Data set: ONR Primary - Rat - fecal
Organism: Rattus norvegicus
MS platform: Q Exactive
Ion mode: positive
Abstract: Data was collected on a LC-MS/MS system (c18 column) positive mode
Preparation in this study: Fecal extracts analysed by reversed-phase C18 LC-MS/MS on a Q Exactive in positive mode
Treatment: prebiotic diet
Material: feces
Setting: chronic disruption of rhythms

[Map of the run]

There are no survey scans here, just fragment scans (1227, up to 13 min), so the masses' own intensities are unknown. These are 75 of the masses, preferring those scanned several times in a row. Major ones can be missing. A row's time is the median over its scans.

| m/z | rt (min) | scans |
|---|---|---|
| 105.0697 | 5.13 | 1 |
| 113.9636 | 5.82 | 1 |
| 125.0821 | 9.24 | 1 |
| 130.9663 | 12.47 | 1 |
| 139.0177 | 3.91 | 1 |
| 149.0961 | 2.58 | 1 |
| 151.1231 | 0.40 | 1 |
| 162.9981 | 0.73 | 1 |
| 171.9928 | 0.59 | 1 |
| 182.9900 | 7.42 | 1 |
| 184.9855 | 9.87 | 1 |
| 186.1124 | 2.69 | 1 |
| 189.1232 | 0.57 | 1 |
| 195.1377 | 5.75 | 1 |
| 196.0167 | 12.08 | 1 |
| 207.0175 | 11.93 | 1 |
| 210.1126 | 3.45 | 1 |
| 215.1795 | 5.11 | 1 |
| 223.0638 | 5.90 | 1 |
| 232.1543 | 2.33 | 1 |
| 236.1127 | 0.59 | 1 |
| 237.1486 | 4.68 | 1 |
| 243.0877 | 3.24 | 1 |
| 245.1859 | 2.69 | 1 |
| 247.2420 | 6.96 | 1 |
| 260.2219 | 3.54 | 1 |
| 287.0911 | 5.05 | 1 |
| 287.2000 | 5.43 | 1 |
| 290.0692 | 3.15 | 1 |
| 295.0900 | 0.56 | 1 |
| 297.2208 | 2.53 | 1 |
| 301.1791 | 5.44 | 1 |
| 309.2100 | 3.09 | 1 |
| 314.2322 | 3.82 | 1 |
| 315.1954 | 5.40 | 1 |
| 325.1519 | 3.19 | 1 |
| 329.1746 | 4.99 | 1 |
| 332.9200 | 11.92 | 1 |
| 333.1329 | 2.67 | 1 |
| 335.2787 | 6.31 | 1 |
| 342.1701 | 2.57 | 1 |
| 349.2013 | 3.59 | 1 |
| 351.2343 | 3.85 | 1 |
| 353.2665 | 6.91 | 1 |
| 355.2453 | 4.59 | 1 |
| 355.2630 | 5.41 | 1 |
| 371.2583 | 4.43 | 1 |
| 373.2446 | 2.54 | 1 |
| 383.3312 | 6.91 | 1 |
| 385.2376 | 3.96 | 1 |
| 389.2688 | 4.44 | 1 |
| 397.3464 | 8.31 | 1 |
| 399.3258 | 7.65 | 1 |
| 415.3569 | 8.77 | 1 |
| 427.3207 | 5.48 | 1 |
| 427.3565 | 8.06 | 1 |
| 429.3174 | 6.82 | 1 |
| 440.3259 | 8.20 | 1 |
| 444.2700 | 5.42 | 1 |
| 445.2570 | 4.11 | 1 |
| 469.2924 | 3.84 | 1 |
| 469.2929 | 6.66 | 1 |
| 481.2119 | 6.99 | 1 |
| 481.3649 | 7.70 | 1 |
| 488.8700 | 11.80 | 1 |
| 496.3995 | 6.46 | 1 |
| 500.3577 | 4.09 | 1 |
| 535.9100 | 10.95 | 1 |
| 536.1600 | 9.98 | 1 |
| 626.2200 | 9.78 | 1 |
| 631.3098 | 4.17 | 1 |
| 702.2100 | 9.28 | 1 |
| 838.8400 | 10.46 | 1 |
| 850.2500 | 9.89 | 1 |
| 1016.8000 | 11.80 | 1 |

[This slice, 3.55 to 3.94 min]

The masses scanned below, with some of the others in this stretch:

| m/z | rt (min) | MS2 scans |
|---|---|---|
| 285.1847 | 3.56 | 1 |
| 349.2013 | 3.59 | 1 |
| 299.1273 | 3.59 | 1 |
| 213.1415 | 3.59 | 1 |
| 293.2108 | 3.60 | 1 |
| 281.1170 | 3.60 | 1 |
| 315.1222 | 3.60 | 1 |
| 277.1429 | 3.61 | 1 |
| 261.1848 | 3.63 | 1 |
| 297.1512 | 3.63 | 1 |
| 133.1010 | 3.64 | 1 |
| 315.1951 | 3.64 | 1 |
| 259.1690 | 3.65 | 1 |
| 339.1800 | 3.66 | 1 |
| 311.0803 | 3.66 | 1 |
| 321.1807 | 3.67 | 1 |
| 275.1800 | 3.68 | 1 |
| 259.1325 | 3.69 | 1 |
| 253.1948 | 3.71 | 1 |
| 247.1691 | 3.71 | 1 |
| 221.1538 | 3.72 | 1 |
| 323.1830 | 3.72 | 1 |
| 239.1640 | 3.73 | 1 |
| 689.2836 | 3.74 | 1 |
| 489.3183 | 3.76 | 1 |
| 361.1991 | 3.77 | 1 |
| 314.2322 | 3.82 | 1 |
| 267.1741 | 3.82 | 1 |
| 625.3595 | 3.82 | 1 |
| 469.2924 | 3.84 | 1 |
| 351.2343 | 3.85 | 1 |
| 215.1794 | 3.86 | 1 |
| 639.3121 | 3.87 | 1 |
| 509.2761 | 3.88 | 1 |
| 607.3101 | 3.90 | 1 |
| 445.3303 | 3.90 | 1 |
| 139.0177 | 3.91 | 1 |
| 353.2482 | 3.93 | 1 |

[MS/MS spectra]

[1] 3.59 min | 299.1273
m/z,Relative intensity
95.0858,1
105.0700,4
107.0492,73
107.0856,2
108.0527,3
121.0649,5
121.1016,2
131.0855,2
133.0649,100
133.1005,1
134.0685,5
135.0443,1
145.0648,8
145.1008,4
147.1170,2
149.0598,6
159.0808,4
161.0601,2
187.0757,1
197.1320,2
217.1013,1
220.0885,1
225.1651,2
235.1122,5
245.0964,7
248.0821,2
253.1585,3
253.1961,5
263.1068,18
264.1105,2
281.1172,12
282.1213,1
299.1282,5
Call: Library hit: Enterolactone; C18H18O4; [M+H]+; O=C1OCC(Cc2cccc(O)c2)C1Cc1cccc(O)c1. (Lignans, neolignans and related compounds > Furanoid lignans).
Assigned peaks: 105.0700: C8H9+; 107.0492: C7H7O+ (*Cc1cccc(O)c1); 121.0649: C8H9O+; 133.0649: C9H9O+; 135.0443: C8H7O2+; 145.0648: C10H9O+; 149.0598: C9H9O2+; 159.0808: C11H11O+; 161.0601: C10H9O2+; 187.0757: C12H11O2+; 217.1013: C17H13+; 235.1122: C17H15O+ (loss of CH2O2 + H2O); 245.0964: C18H13O+ (loss of 3 H2O); 263.1068: C18H15O2+ (loss of 2 H2O); 281.1172: C18H17O3+ (loss of H2O); 299.1282: precursor

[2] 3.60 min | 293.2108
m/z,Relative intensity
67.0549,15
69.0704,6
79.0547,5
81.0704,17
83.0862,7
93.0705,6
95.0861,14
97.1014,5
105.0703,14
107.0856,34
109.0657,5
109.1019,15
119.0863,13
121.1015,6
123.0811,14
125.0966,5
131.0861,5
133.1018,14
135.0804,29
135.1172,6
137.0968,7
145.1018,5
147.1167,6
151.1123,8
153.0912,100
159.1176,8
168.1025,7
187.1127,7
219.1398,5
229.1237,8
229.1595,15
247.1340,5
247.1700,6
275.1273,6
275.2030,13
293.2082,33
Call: Ion formula C18H29O3+; adduct and structure open. (p = 0.99).
Assigned peaks: 67.0549: C5H7+; 69.0704: C5H9+; 79.0547: C6H7+; 81.0704: C6H9+; 83.0862: C6H11+; 93.0705: C7H9+; 95.0861: C7H11+; 97.1014: C7H13+; 105.0703: C8H9+; 107.0856: C8H11+; 109.0657: C7H9O+; 109.1019: C8H13+; 119.0863: C9H11+; 121.1015: C9H13+; 123.0811: C8H11O+; 125.0966: C8H13O+; 131.0861: C10H11+; 133.1018: C10H13+; 135.0804: C9H11O+; 135.1172: C10H15+; 137.0968: C9H13O+; 145.1018: C11H13+; 147.1167: C11H15+; 151.1123: C10H15O+; 153.0912: C9H13O2+; 159.1176: C12H15+; 229.1595: C16H21O+; 247.1700: C16H23O2+ (loss of C2H6O); 293.2082: precursor

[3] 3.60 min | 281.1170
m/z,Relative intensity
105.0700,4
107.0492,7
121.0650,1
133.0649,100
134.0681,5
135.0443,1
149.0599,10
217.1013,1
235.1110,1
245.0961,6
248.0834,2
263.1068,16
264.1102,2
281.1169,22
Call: Comes out with scan 1, and together they fit one molecule, C18H18O4, as [M+H]+ there and [M+H-H2O]+ here. That would make the ion C18H17O3+.
Assigned peaks: 107.0492: C7H7O+; 133.0649: C9H9O+; 149.0599: C9H9O2+; 245.0961: C18H13O+ (loss of 2 H2O); 263.1068: C18H15O2+ (loss of H2O); 281.1169: precursor

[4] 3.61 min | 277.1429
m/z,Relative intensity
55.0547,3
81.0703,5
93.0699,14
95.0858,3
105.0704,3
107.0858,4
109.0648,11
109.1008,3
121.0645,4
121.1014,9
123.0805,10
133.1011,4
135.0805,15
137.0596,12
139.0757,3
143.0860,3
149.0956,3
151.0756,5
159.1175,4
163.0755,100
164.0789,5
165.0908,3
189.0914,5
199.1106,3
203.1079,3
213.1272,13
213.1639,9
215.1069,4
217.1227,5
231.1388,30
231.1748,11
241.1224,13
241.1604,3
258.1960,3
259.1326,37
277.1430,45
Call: Ion formula C16H21O4+; adduct and structure open. (p = 1.00).
Assigned peaks: 81.0703: C6H9+; 93.0699: C7H9+; 109.0648: C7H9O+; 121.1014: C9H13+; 123.0805: C8H11O+; 135.0805: C9H11O+; 137.0596: C8H9O2+; 151.0756: C9H11O2+; 159.1175: C12H15+; 163.0755: C10H11O2+; 189.0914: C12H13O2+ (loss of C4H8O2); 213.1272: C15H17O+ (loss of CH2O2 + H2O); 215.1069: C14H15O2+ (loss of C2H6O2); 217.1227: C14H17O2+ (loss of C2H4O2); 231.1388: C15H19O2+ (loss of CH2O2); 241.1224: C16H17O2+ (loss of 2 H2O); 259.1326: C16H19O3+ (loss of H2O); 277.1430: precursor

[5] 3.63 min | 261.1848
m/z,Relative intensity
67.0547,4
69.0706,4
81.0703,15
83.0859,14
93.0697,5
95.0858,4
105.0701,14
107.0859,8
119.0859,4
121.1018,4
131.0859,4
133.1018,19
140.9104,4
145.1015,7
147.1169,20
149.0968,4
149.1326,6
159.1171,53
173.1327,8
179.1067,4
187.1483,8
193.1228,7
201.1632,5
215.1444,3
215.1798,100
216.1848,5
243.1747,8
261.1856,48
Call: Ion formula C17H25O2+; adduct and structure open. (p = 1.00).
Assigned peaks: 67.0547: C5H7+; 69.0706: C5H9+; 81.0703: C6H9+; 83.0859: C6H11+; 93.0697: C7H9+; 95.0858: C7H11+; 105.0701: C8H9+; 107.0859: C8H11+; 121.1018: C9H13+; 131.0859: C10H11+; 133.1018: C10H13+; 145.1015: C11H13+; 147.1169: C11H15+; 149.0968: C10H13O+; 149.1326: C11H17+; 159.1171: C12H15+; 173.1327: C13H17+ (loss of C4H8O2); 179.1067: C11H15O2+ (loss of C6H10); 187.1483: C14H19+ (loss of C3H6O2); 193.1228: C12H17O2+ (loss of C5H8); 201.1632: C15H21+ (loss of C2H4O2); 215.1798: C16H23+ (loss of CH2O2); 243.1747: C17H23O+ (loss of H2O); 261.1856: precursor

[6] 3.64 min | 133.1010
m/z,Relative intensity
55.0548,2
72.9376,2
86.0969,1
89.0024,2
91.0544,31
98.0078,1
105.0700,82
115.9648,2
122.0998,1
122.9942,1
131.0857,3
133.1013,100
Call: Ion formula C10H13+; adduct and structure open. (p = 1.00).
Assigned peaks: 91.0544: C7H7+ (loss of C3H6); 105.0700: C8H9+ (loss of C2H4); 133.1013: precursor

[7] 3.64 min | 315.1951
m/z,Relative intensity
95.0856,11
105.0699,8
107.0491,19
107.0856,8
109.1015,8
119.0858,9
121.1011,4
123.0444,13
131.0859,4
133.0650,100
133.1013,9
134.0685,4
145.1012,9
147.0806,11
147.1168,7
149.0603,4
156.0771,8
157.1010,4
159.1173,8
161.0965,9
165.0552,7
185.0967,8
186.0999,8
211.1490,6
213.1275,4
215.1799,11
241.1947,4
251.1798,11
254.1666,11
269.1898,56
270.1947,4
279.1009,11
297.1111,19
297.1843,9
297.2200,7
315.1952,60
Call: Ion formula C20H27O3+; adduct and structure open. (p = 1.00).
Assigned peaks: 95.0856: C7H11+; 105.0699: C8H9+; 107.0491: C7H7O+; 107.0856: C8H11+; 109.1015: C8H13+; 119.0858: C9H11+; 123.0444: C7H7O2+; 131.0859: C10H11+; 133.0650: C9H9O+; 133.1013: C10H13+; 145.1012: C11H13+; 147.0806: C10H11O+; 147.1168: C11H15+; 159.1173: C12H15+; 161.0965: C11H13O+; 165.0552: C9H9O3+; 185.0967: C13H13O+; 211.1490: C16H19+; 215.1799: C16H23+; 241.1947: C18H25+ (loss of C2H2O3); 251.1798: C19H23+ (loss of CH2O2 + H2O); 254.1666: C18H22O+•; 269.1898: C19H25O+ (loss of CH2O2); 297.1843: C20H25O2+ (loss of H2O); 315.1952: precursor

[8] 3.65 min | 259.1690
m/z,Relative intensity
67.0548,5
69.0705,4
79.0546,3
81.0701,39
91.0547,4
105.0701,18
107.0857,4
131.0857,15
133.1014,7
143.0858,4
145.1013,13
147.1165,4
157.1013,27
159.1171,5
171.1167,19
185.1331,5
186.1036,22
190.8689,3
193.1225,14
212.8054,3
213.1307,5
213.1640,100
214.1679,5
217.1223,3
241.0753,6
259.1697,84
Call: C17H23O2+; most likely C17H22O2 as [M+H]+. No structure assigned. (p = 0.73).
Assigned peaks: 67.0548: C5H7+; 81.0701: C6H9+; 91.0547: C7H7+; 105.0701: C8H9+; 131.0857: C10H11+; 133.1014: C10H13+; 145.1013: C11H13+; 147.1165: C11H15+; 157.1013: C12H13+; 159.1171: C12H15+; 171.1167: C13H15+ (loss of C4H8O2); 185.1331: C14H17+ (loss of C3H6O2); 186.1036: C13H14O+•; 193.1225: C12H17O2+ (loss of C5H6); 213.1640: C16H21+ (loss of CH2O2); 259.1697: precursor
Structure candidates for C17H22O2 [M+H]+, most likely first: C=C1CCC2C(OC(=O)C23CC3C)C2C(=C)CCC12: 0.13; C=C1CCC2C(=CCC)C(=O)OC2C2C(=C)CCC12: 0.04; none of these: 0.83

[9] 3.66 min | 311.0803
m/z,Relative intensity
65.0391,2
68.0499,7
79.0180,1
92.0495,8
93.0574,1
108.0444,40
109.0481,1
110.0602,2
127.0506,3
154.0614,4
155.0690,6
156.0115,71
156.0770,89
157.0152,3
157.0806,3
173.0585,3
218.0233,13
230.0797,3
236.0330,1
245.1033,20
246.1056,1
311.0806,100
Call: [M+H]+ of Sulfadimethoxine (C12H14N4O4S); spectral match. O=S(=O)(Nc1cc(OC)nc(OC)n1)c1ccc(N)cc1 The spectrum does not separate it from Sulfadoxine (COc1ncnc(NS(=O)(=O)c2ccc(N)cc2)c1OC).
Assigned peaks: 65.0391: C5H5+; 92.0495: C6H6N+; 108.0444: C6H6NO+; 110.0602: C6H8NO+; 127.0506: C5H7N2O2+; 154.0614: C6H8N3O2+; 156.0115: C6H6NO2S+; 156.0770: C6H10N3O2+; 218.0233: C6H8N3O4S+ (loss of C6H7N); 245.1033: C12H13N4O2+ (loss of H2O2S); 311.0806: precursor

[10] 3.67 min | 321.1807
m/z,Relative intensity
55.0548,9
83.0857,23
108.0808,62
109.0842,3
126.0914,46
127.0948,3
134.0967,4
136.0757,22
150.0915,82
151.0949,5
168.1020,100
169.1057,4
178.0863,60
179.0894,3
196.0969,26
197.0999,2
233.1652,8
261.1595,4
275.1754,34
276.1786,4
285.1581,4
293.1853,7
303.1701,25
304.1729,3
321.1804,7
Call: C17H25N2O4+; most likely C17H24N2O4 as [M+H]+. No structure assigned. (p = 0.92).
Assigned peaks: 55.0548: C4H7+; 83.0857: C6H11+; 108.0808: C7H10N+; 126.0914: C7H12NO+; 134.0967: C9H12N+; 136.0757: C8H10NO+; 150.0915: C9H12NO+; 168.1020: C9H14NO2+; 178.0863: C10H12NO2+; 196.0969: C10H14NO3+; 233.1652: C14H21N2O+ (loss of C3H4O3); 261.1595: C15H21N2O2+ (loss of C2H4O2); 275.1754: C16H23N2O2+ (loss of CH2O2); 293.1853: C16H25N2O3+ (loss of CO); 303.1701: C17H23N2O3+ (loss of H2O); 321.1804: precursor

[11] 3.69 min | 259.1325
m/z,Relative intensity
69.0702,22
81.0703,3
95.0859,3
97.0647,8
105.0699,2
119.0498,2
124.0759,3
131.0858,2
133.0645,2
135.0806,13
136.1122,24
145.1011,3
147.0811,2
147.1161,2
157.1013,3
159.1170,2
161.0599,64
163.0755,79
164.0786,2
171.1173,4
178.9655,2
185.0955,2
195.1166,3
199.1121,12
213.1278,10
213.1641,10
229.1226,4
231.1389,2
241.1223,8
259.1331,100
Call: Ion formula C16H19O3+; adduct and structure open. (p = 1.00).
Assigned peaks: 69.0702: C5H9+; 97.0647: C6H9O+; 135.0806: C9H11O+; 161.0599: C10H9O2+ (loss of C6H10O); 163.0755: C10H11O2+ (loss of C6H8O); 171.1173: C13H15+ (loss of C3H4O3); 199.1121: C14H15O+ (loss of C2H4O2); 213.1278: C15H17O+ (loss of CH2O2); 229.1226: C15H17O2+ (loss of CH2O); 241.1223: C16H17O2+ (loss of H2O); 259.1331: precursor

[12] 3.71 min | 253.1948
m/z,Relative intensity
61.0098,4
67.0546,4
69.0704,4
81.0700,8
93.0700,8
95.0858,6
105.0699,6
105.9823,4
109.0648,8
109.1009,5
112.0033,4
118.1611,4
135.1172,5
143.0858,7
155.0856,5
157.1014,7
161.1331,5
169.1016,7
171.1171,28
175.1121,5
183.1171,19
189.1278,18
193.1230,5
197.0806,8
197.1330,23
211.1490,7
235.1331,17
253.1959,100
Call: Ion formula C19H25+; adduct and structure open. (p = 0.99).
Assigned peaks: 67.0546: C5H7+; 69.0704: C5H9+; 81.0700: C6H9+; 93.0700: C7H9+; 95.0858: C7H11+; 105.0699: C8H9+; 109.1009: C8H13+; 135.1172: C10H15+; 143.0858: C11H11+; 155.0856: C12H11+ (loss of C7H14); 157.1014: C12H13+ (loss of C7H12); 161.1331: C12H17+ (loss of C7H8); 169.1016: C13H13+ (loss of C6H12); 171.1171: C13H15+ (loss of C6H10); 183.1171: C14H15+ (loss of C5H10); 197.1330: C15H17+ (loss of C4H8); 211.1490: C16H19+ (loss of C3H6); 253.1959: precursor
Structure candidates, most likely first: Dehydroepiandrosterone, CC12CCC3C(CC=C4CC(O)CCC43C)C1CCC2=O as [M+H-2H2O]+: 0.36; CC12CCC(O)CC1=CC=C1C2=CCC2(C)CCCC12 as [M+H-H2O]+: 0.14; 18-Norabieta-8,11,13-triene-4,15-diol, CC(C)(O)c1ccc2c(c1)CCC1C(C)(O)CCCC21C as [M+H-2H2O]+: 0.04; C=CC1(C)C=C2CCC3C(=C)C(O)CCC3(C)C2CC1O as [M+H-2H2O]+: 0.04; CC1(O)CCC2C3CCC4=CCCCC4=C3C=CC21C as [M+H-H2O]+: 0.04; none of these: 0.38

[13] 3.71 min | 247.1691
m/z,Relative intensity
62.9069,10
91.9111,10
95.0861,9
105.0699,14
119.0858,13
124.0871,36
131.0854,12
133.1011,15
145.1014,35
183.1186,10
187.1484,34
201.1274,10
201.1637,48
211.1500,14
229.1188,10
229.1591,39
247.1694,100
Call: Ion formula C16H23O2+; adduct and structure open. (p = 1.00).
Assigned peaks: 95.0861: C7H11+; 105.0699: C8H9+; 119.0858: C9H11+; 131.0854: C10H11+; 133.1011: C10H13+; 145.1014: C11H13+; 187.1484: C14H19+ (loss of C2H4O2); 201.1274: C14H17O+ (loss of C2H6O); 201.1637: C15H21+ (loss of CH2O2); 229.1591: C16H21O+ (loss of H2O); 247.1694: precursor

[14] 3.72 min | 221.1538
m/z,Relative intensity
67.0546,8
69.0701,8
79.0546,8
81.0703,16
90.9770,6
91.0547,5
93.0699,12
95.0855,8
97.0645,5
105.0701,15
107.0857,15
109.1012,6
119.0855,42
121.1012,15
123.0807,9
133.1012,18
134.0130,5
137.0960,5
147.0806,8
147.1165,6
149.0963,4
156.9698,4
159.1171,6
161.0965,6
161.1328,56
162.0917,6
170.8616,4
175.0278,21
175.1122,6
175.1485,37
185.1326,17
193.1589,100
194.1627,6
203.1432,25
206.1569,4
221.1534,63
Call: Ion formula C14H21O2+; adduct and structure open. (p = 1.00).
Assigned peaks: 67.0546: C5H7+; 69.0701: C5H9+; 79.0546: C6H7+; 81.0703: C6H9+; 91.0547: C7H7+; 93.0699: C7H9+; 95.0855: C7H11+; 97.0645: C6H9O+; 105.0701: C8H9+; 107.0857: C8H11+; 109.1012: C8H13+; 119.0855: C9H11+; 121.1012: C9H13+; 123.0807: C8H11O+ (loss of C6H10O); 133.1012: C10H13+ (loss of C4H8O2); 137.0960: C9H13O+ (loss of C5H8O); 147.0806: C10H11O+ (loss of C4H10O); 147.1165: C11H15+ (loss of C3H6O2); 149.0963: C10H13O+ (loss of C4H8O); 159.1171: C12H15+ (loss of C2H6O2); 161.0965: C11H13O+ (loss of C3H8O); 161.1328: C12H17+ (loss of C2H4O2); 175.1122: C12H15O+ (loss of C2H6O); 175.1485: C13H19+ (loss of CH2O2); 185.1326: C14H17+ (loss of 2 H2O); 193.1589: C13H21O+ (loss of CO); 203.1432: C14H19O+ (loss of H2O); 221.1534: precursor

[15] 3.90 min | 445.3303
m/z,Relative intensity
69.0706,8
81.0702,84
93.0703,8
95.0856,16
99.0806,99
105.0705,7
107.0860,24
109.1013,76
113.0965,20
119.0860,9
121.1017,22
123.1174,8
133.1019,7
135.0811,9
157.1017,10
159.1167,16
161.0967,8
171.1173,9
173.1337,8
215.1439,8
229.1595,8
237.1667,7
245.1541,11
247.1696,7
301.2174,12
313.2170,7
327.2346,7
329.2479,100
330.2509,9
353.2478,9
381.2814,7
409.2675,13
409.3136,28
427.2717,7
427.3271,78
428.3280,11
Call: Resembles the [M+H-H2O]+ spectrum of Ecdysone (CC(C(O)CCC(C)(C)O)C1CCC2(O)C3=CC(=O)C4CC(O)C(O)CC4(C)C3CCC12C, m/z 447.3105); the precursor differs by +CH2 -O. Ion formula C28H45O4+. The scaffold is a hypothesis.
Assigned peaks: 69.0706: C5H9+; 81.0702: C6H9+; 93.0703: C7H9+; 95.0856: C7H11+; 99.0806: C6H11O+; 105.0705: C8H9+; 107.0860: C8H11+; 109.1013: C8H13+; 119.0860: C9H11+; 121.1017: C9H13+; 133.1019: C10H13+; 135.0811: C9H11O+; 157.1017: C12H13+; 159.1167: C12H15+; 161.0967: C11H13O+; 171.1173: C13H15+; 229.1595: C16H21O+; 301.2174: C20H29O2+; 329.2479: C22H33O2+

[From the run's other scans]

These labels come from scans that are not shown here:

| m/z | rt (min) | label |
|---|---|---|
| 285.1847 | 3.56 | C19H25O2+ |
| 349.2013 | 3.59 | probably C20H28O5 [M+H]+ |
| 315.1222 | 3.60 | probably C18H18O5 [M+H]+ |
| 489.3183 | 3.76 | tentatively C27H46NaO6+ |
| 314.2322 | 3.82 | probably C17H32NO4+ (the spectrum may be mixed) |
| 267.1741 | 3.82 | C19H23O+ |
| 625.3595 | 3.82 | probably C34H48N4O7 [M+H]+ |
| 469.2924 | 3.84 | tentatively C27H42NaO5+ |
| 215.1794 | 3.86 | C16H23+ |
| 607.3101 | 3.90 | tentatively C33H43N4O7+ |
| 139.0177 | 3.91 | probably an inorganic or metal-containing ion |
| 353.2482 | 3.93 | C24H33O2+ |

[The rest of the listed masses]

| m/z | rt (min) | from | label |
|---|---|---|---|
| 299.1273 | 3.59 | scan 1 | putatively Enterolactone, C18H18O4 [M+H]+ |
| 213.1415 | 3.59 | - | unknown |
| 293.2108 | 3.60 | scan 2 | C18H29O3+ |
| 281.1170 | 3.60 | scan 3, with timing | probably [M+H-H2O]+ of the molecule that gives 299.1273 (putatively Enterolactone) |
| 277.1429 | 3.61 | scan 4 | C16H21O4+ |
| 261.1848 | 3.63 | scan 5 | C17H25O2+ |
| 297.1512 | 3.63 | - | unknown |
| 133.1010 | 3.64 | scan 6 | C10H13+ |
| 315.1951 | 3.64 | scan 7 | C20H27O3+ |
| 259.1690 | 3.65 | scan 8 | probably C17H22O2 [M+H]+ |
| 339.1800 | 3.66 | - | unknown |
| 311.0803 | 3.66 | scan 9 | putatively Sulfadimethoxine or an isomer, C12H14N4O4S [M+H]+, often an added standard |
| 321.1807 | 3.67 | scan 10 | probably C17H24N2O4 [M+H]+ |
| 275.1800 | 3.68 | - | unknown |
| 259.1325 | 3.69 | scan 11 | C16H19O3+ |
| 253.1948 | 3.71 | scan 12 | C19H25+ |
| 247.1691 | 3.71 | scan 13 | C16H23O2+ |
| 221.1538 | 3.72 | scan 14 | C14H21O2+ |
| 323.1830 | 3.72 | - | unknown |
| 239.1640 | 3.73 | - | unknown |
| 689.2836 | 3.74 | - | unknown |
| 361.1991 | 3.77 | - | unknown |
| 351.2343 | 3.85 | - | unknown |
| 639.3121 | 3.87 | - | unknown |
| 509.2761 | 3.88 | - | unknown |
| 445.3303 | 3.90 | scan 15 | C28H45O4+ |

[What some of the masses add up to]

- At 3.59 min, 2 masses probably come from one molecule, putatively Enterolactone (C18H18O4): 299.1273 [M+H]+ and 281.1170 [M+H-H2O]+.